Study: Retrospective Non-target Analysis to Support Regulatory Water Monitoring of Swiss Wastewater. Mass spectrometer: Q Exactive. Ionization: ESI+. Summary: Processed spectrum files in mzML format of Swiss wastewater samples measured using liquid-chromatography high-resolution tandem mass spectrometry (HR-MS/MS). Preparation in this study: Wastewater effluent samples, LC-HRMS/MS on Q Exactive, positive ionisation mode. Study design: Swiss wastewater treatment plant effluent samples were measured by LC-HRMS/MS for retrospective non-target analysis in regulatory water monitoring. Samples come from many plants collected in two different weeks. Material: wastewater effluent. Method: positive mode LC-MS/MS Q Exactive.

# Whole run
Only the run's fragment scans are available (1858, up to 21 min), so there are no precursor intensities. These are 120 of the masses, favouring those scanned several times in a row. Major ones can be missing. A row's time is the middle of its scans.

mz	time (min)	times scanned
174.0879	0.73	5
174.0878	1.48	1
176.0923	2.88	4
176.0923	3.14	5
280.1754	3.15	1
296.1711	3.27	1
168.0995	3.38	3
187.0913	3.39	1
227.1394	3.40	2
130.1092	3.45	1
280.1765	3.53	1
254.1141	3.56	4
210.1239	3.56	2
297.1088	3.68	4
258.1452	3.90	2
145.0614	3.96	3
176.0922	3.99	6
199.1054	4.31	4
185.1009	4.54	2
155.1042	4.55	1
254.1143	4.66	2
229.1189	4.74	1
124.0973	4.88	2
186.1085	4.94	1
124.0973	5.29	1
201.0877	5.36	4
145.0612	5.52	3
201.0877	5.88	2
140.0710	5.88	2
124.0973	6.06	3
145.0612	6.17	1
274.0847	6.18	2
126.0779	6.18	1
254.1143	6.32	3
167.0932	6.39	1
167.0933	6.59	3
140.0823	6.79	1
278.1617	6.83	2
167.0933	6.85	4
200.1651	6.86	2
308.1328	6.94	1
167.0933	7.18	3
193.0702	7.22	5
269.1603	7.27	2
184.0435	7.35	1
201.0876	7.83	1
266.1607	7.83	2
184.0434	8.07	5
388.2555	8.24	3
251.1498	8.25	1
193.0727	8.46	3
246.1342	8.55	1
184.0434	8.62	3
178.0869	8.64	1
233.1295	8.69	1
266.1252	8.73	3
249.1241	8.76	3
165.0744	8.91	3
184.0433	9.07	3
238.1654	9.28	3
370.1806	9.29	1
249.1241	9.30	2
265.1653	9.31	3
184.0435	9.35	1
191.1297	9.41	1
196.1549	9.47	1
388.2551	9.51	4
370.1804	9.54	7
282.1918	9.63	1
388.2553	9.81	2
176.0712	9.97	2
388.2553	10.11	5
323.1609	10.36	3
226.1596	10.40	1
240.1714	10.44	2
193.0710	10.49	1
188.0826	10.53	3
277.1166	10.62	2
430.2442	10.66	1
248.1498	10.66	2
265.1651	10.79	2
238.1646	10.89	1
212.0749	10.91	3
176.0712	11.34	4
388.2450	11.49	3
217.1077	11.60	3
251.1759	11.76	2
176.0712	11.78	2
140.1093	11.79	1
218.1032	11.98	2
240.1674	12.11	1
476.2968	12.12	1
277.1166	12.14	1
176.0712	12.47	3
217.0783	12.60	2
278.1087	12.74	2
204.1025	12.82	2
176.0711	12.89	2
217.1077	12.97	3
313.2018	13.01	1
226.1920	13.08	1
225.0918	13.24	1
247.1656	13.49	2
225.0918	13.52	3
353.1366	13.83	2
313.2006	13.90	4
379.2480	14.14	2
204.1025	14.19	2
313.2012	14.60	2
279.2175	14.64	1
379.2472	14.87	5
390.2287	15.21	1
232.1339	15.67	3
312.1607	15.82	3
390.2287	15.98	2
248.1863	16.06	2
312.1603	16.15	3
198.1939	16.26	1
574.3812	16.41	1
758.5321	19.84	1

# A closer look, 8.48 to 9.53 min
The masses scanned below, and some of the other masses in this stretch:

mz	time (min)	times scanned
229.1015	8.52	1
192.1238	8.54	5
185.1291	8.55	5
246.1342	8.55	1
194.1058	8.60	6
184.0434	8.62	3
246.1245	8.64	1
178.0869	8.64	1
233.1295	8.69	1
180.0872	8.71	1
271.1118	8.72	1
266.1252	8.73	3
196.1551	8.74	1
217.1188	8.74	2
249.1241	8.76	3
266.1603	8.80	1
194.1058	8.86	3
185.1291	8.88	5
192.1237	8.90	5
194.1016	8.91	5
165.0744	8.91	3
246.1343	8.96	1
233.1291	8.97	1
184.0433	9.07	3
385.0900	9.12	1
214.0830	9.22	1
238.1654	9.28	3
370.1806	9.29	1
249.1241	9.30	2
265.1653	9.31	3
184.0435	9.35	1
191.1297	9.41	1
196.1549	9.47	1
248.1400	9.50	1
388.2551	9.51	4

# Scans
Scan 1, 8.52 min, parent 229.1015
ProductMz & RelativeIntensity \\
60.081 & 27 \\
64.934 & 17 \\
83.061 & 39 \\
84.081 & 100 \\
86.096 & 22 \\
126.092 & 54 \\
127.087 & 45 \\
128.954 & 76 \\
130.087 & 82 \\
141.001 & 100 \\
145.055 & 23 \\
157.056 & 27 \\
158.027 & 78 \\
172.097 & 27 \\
By mass alone: 130.087 C6H12NO2+, 127.087 C6H11N2O+, 126.092 C7H12NO+, 86.096 C5H12N+, 84.081 C5H10N+, 83.061 C4H7N2+, 60.081 C3H10N+. Often a marker: 86.096 (leucine or isoleucine immonium), 84.081 (lysine or pipecolate immonium); isomers are possible. Candidate ion formulas, none certain: C10H17N2O2S+ 0.43.

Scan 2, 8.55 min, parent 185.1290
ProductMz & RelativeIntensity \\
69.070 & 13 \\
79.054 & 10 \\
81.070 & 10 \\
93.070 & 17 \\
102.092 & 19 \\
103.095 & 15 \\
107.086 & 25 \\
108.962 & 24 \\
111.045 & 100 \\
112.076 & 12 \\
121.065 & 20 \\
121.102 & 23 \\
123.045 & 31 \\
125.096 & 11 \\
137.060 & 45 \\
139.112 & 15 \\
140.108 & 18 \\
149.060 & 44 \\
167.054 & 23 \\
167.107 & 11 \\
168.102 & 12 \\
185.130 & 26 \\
Tentative composition C9H17N2O2+.
Peak formulas, by exact mass: m/z 69.070 C5H9+; m/z 79.054 C6H7+; m/z 81.070 C6H9+; m/z 93.070 C7H9+ (C2H8N2O2 lost); m/z 102.092 C5H12NO+ (C4H5NO lost); m/z 107.086 C8H11+ (CH6N2O2 lost); m/z 111.045 C6H7O2+ (C3H10N2 lost); m/z 112.076 C6H10NO+ (C3H7NO lost); m/z 121.065 C8H9O+; m/z 125.096 C8H13O+ (CH4N2O lost); m/z 140.108 C8H14NO+ (CH3NO lost); m/z 168.102 C9H14NO2+ (NH3 lost); m/z 185.130 C9H17N2O2+ precursor

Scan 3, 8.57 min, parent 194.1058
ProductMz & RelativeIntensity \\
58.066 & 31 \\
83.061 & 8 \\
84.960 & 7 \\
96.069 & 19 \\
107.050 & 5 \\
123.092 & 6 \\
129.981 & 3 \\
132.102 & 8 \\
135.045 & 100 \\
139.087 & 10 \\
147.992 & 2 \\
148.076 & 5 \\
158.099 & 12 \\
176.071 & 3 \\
By mass alone: 139.087 C7H11N2O+, 123.092 C7H11N2+, 83.061 C4H7N2+, 58.066 C3H8N+.

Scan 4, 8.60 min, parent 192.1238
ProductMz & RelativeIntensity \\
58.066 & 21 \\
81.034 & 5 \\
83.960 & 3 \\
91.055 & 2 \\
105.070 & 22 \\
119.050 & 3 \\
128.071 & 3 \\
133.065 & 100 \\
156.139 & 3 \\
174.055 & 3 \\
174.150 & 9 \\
Tentative composition C8H18NO4+. The call may need more than this one scan.

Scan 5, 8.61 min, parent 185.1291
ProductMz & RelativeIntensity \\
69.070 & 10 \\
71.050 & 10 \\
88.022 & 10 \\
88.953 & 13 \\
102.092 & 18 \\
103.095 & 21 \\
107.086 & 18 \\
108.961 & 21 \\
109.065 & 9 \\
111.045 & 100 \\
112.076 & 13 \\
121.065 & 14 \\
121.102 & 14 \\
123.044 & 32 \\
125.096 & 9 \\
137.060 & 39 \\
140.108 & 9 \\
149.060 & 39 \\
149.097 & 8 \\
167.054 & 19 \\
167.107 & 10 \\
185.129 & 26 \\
Tentative composition C9H17N2O2+.

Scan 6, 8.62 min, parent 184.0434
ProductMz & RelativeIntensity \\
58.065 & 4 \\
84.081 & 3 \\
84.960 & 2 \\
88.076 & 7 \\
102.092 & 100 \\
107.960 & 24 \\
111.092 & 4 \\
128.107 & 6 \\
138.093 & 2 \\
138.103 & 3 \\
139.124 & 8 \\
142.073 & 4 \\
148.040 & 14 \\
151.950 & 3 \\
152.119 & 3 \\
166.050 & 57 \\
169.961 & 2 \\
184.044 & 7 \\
Unassigned.

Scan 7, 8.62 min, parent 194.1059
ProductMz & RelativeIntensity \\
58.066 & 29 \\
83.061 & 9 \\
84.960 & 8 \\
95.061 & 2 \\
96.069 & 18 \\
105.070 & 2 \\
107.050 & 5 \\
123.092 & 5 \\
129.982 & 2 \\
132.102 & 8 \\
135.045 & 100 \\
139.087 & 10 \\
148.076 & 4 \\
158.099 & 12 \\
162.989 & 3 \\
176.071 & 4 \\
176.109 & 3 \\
By mass alone: 139.087 C7H11N2O+, 83.061 C4H7N2+, 58.066 C3H8N+.

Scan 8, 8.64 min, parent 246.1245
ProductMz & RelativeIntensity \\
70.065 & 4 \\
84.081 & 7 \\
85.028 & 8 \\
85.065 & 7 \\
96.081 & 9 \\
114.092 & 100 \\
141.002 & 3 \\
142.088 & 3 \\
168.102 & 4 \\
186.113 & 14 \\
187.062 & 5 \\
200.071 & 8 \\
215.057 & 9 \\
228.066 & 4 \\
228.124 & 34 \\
By mass alone: 114.092 C6H12NO+, 96.081 C6H10N+, 85.065 C5H9O+, 85.028 C4H5O2+, 84.081 C5H10N+.

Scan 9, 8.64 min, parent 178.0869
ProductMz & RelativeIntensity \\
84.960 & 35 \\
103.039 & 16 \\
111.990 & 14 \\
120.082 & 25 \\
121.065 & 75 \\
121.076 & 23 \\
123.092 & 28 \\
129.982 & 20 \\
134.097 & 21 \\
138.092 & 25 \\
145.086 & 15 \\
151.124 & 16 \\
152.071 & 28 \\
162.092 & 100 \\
Likely formula C10H11NO2 ([M+H]+, ion C10H12NO2+).

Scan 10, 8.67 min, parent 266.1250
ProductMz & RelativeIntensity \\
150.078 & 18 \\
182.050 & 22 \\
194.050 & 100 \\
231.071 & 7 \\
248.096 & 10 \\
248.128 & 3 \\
Tentative composition C11H16N5O3+. This scan alone may not settle the call. Much of the strong signal is not assigned to this ion.

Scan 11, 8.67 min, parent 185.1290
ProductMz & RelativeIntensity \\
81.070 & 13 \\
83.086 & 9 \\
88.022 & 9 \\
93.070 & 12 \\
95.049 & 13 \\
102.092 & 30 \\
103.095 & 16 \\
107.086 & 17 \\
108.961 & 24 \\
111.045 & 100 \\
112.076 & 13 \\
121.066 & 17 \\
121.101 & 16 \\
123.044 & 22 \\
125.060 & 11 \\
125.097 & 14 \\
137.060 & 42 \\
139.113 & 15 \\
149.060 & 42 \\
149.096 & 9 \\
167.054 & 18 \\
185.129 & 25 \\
Tentative composition C9H17N2O2+.
Peak formulas, by exact mass: m/z 81.070 C6H9+; m/z 83.086 C6H11+; m/z 93.070 C7H9+ (C2H8N2O2 lost); m/z 95.049 C6H7O+ (C3H10N2O lost); m/z 102.092 C5H12NO+ (C4H5NO lost); m/z 107.086 C8H11+ (CH6N2O2 lost); m/z 111.045 C6H7O2+ (C3H10N2 lost); m/z 112.076 C6H10NO+ (C3H7NO lost); m/z 121.066 C8H9O+; m/z 125.060 C7H9O2+ (C2H8N2 lost); m/z 125.097 C8H13O+ (CH4N2O lost); m/z 185.129 C9H17N2O2+ precursor

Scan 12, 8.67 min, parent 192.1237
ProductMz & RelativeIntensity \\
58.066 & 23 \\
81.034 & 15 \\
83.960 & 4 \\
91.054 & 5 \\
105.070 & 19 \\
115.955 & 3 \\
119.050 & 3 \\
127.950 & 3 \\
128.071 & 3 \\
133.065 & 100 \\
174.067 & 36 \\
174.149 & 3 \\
Tentative composition C8H18NO4+. The call may need more than this one scan.

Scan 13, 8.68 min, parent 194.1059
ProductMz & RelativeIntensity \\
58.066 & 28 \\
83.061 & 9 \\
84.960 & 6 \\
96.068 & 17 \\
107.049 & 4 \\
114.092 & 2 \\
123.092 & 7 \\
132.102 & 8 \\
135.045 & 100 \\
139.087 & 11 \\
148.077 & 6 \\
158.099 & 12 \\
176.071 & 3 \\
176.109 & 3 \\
By mass alone: 139.087 C7H11N2O+, 123.092 C7H11N2+, 83.061 C4H7N2+, 58.066 C3H8N+.

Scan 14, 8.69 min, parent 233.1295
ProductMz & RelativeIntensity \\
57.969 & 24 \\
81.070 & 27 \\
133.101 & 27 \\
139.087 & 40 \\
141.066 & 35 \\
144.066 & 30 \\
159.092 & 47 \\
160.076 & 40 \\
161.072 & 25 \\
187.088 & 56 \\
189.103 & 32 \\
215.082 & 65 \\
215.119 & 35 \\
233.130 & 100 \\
Tentative composition C13H17N2O2+. This scan alone may not settle the call.
Peak formulas, by exact mass: m/z 81.070 C6H9+; m/z 133.101 C10H13+; m/z 139.087 C7H11N2O+ (C6H6O lost); m/z 141.066 C6H9N2O2+ (C7H8 lost); m/z 159.092 C10H11N2+ (C3H6O2 lost); m/z 160.076 C10H10NO+ (C3H7NO lost); m/z 161.072 C9H9N2O+ (C4H8O lost); m/z 187.088 C11H11N2O+ (C2H6O lost); m/z 189.103 C11H13N2O+ (C2H4O lost); m/z 215.119 C13H15N2O+ (H2O lost); m/z 233.130 C13H17N2O2+ precursor

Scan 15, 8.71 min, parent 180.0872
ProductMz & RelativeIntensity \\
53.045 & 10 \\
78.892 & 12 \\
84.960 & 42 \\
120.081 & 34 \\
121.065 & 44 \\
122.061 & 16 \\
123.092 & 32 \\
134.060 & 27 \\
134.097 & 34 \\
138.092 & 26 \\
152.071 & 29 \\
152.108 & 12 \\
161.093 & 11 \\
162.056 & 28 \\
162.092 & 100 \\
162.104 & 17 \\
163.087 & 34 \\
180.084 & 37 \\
Unknown.

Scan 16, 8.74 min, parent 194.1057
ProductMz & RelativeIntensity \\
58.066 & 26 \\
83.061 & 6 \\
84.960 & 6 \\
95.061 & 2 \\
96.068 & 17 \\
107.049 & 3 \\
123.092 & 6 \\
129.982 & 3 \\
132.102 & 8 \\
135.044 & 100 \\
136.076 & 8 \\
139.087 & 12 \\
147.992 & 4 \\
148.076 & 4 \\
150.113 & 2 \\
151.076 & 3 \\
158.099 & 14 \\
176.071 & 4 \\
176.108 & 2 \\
By mass alone: 139.087 C7H11N2O+, 136.076 C8H10NO+, 123.092 C7H11N2+, 83.061 C4H7N2+, 58.066 C3H8N+.

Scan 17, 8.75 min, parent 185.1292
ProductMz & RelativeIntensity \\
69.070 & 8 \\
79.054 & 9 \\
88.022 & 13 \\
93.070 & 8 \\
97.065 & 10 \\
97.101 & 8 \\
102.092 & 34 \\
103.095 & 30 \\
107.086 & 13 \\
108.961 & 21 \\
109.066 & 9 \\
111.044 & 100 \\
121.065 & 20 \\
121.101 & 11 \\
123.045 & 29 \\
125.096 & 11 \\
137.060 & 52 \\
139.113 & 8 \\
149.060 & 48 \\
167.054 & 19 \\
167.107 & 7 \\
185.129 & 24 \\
Tentative composition C9H17N2O2+.

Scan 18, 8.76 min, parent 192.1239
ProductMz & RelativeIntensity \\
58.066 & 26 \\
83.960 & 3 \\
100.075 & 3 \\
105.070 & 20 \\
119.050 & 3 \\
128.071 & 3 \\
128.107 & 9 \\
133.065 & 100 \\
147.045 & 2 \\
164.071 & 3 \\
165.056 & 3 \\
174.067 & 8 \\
Tentative composition C8H18NO4+. The call may need more than this one scan.

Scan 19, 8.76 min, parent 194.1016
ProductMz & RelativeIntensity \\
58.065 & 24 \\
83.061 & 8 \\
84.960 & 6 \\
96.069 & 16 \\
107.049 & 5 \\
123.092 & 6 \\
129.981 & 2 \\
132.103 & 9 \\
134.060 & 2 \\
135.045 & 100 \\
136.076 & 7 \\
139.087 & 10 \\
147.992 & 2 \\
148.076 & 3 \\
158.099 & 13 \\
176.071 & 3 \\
By mass alone: 132.103 C6H14NO2+, 83.061 C4H7N2+, 58.065 C3H8N+.

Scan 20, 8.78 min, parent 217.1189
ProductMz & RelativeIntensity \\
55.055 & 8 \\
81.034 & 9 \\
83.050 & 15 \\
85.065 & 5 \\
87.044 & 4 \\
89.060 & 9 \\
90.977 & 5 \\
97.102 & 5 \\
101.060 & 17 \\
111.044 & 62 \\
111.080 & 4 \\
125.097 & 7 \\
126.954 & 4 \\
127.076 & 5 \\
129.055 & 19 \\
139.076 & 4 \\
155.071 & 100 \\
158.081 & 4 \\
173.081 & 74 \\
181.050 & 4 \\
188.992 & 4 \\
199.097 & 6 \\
By mass alone: 173.081 C8H13O4+, 155.071 C8H11O3+, 129.055 C6H9O3+, 127.076 C7H11O2+, 125.097 C8H13O+, 111.044 C6H7O2+, 101.060 C5H9O2+, 97.102 C7H13+, 89.060 C4H9O2+, 85.065 C5H9O+, 83.050 C5H7O+, 81.034 C5H5O+, 55.055 C4H7+.

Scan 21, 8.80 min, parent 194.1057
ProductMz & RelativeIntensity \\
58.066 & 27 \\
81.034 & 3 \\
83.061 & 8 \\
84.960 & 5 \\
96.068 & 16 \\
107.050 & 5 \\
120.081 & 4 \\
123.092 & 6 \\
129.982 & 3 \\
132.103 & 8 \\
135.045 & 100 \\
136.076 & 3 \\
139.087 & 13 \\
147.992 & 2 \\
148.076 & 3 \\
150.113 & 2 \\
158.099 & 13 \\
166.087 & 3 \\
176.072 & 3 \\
By mass alone: 139.087 C7H11N2O+, 123.092 C7H11N2+, 83.061 C4H7N2+, 58.066 C3H8N+.

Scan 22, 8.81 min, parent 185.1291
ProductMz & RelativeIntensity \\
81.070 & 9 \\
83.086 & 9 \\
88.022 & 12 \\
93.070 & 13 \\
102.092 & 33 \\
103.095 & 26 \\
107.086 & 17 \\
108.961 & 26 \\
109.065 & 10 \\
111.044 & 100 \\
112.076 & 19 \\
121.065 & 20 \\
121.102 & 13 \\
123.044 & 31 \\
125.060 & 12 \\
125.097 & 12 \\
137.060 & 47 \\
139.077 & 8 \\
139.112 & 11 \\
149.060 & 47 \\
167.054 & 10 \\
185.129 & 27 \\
Tentative composition C9H17N2O2+.
Peak formulas, by exact mass: m/z 81.070 C6H9+; m/z 83.086 C6H11+; m/z 93.070 C7H9+ (C2H8N2O2 lost); m/z 102.092 C5H12NO+ (C4H5NO lost); m/z 107.086 C8H11+ (CH6N2O2 lost); m/z 109.065 C7H9O+ (C2H8N2O lost); m/z 111.044 C6H7O2+ (C3H10N2 lost); m/z 112.076 C6H10NO+ (C3H7NO lost); m/z 121.065 C8H9O+; m/z 125.060 C7H9O2+ (C2H8N2 lost); m/z 125.097 C8H13O+ (CH4N2O lost); m/z 139.077 C8H11O2+ (CH6N2 lost); m/z 185.129 C9H17N2O2+ precursor

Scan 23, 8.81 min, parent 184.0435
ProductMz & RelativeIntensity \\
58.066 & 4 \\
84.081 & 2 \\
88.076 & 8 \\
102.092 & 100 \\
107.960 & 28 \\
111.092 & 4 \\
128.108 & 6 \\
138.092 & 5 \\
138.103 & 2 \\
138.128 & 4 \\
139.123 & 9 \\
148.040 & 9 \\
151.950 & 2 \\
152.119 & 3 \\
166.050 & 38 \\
No annotation.

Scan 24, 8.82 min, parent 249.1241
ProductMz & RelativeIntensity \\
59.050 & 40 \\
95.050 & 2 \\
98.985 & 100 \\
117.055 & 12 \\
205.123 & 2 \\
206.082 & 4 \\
By mass alone: 117.055 C5H9O3+, 59.050 C3H7O+.

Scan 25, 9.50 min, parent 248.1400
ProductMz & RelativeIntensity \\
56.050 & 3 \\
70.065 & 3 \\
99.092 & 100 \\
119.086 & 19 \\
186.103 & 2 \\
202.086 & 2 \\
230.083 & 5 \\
Formula C13H17N3O2 ([M+H]+), rings plus double bonds: 7. No structure assigned.
Peak formulas, by exact mass: m/z 99.092 C5H11N2+; m/z 119.086 C9H11+

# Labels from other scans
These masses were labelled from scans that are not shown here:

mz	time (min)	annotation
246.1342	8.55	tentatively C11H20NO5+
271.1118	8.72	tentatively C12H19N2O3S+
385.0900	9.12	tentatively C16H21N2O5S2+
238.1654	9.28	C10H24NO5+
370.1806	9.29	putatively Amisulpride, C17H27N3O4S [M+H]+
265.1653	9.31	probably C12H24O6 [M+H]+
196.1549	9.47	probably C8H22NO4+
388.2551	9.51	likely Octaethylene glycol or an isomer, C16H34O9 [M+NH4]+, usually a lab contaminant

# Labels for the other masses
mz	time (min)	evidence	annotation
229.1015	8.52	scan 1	unassigned
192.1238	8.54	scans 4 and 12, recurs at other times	tentatively C8H18NO4+ (perhaps background, or a peak's tail)
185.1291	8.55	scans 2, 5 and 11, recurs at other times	tentatively C9H17N2O2+ (perhaps background, or a peak's tail)
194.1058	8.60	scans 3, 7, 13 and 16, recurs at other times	unassigned (perhaps background, or a peak's tail)
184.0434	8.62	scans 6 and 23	unassigned
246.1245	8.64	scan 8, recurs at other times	unassigned (perhaps background, or a peak's tail)
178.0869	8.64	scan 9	probably C10H11NO2 [M+H]+
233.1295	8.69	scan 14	tentatively C13H17N2O2+
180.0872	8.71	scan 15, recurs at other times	unassigned (perhaps background, or a peak's tail)
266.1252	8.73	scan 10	tentatively C11H16N5O3+ (the spectrum may be mixed)
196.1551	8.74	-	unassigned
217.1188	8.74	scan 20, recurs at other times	unassigned (perhaps background, or a peak's tail)
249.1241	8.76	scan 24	unassigned
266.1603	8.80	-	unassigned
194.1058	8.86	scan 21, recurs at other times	unassigned (perhaps background, or a peak's tail)
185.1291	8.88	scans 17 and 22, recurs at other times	tentatively C9H17N2O2+ (perhaps background, or a peak's tail)
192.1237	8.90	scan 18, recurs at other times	tentatively C8H18NO4+ (perhaps background, or a peak's tail)
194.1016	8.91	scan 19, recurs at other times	unassigned (perhaps background, or a peak's tail)
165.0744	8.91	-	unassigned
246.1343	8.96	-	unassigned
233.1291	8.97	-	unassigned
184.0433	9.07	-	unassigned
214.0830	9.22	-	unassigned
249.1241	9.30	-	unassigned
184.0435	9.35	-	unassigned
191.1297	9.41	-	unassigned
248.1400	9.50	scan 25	probably C13H17N3O2 [M+H]+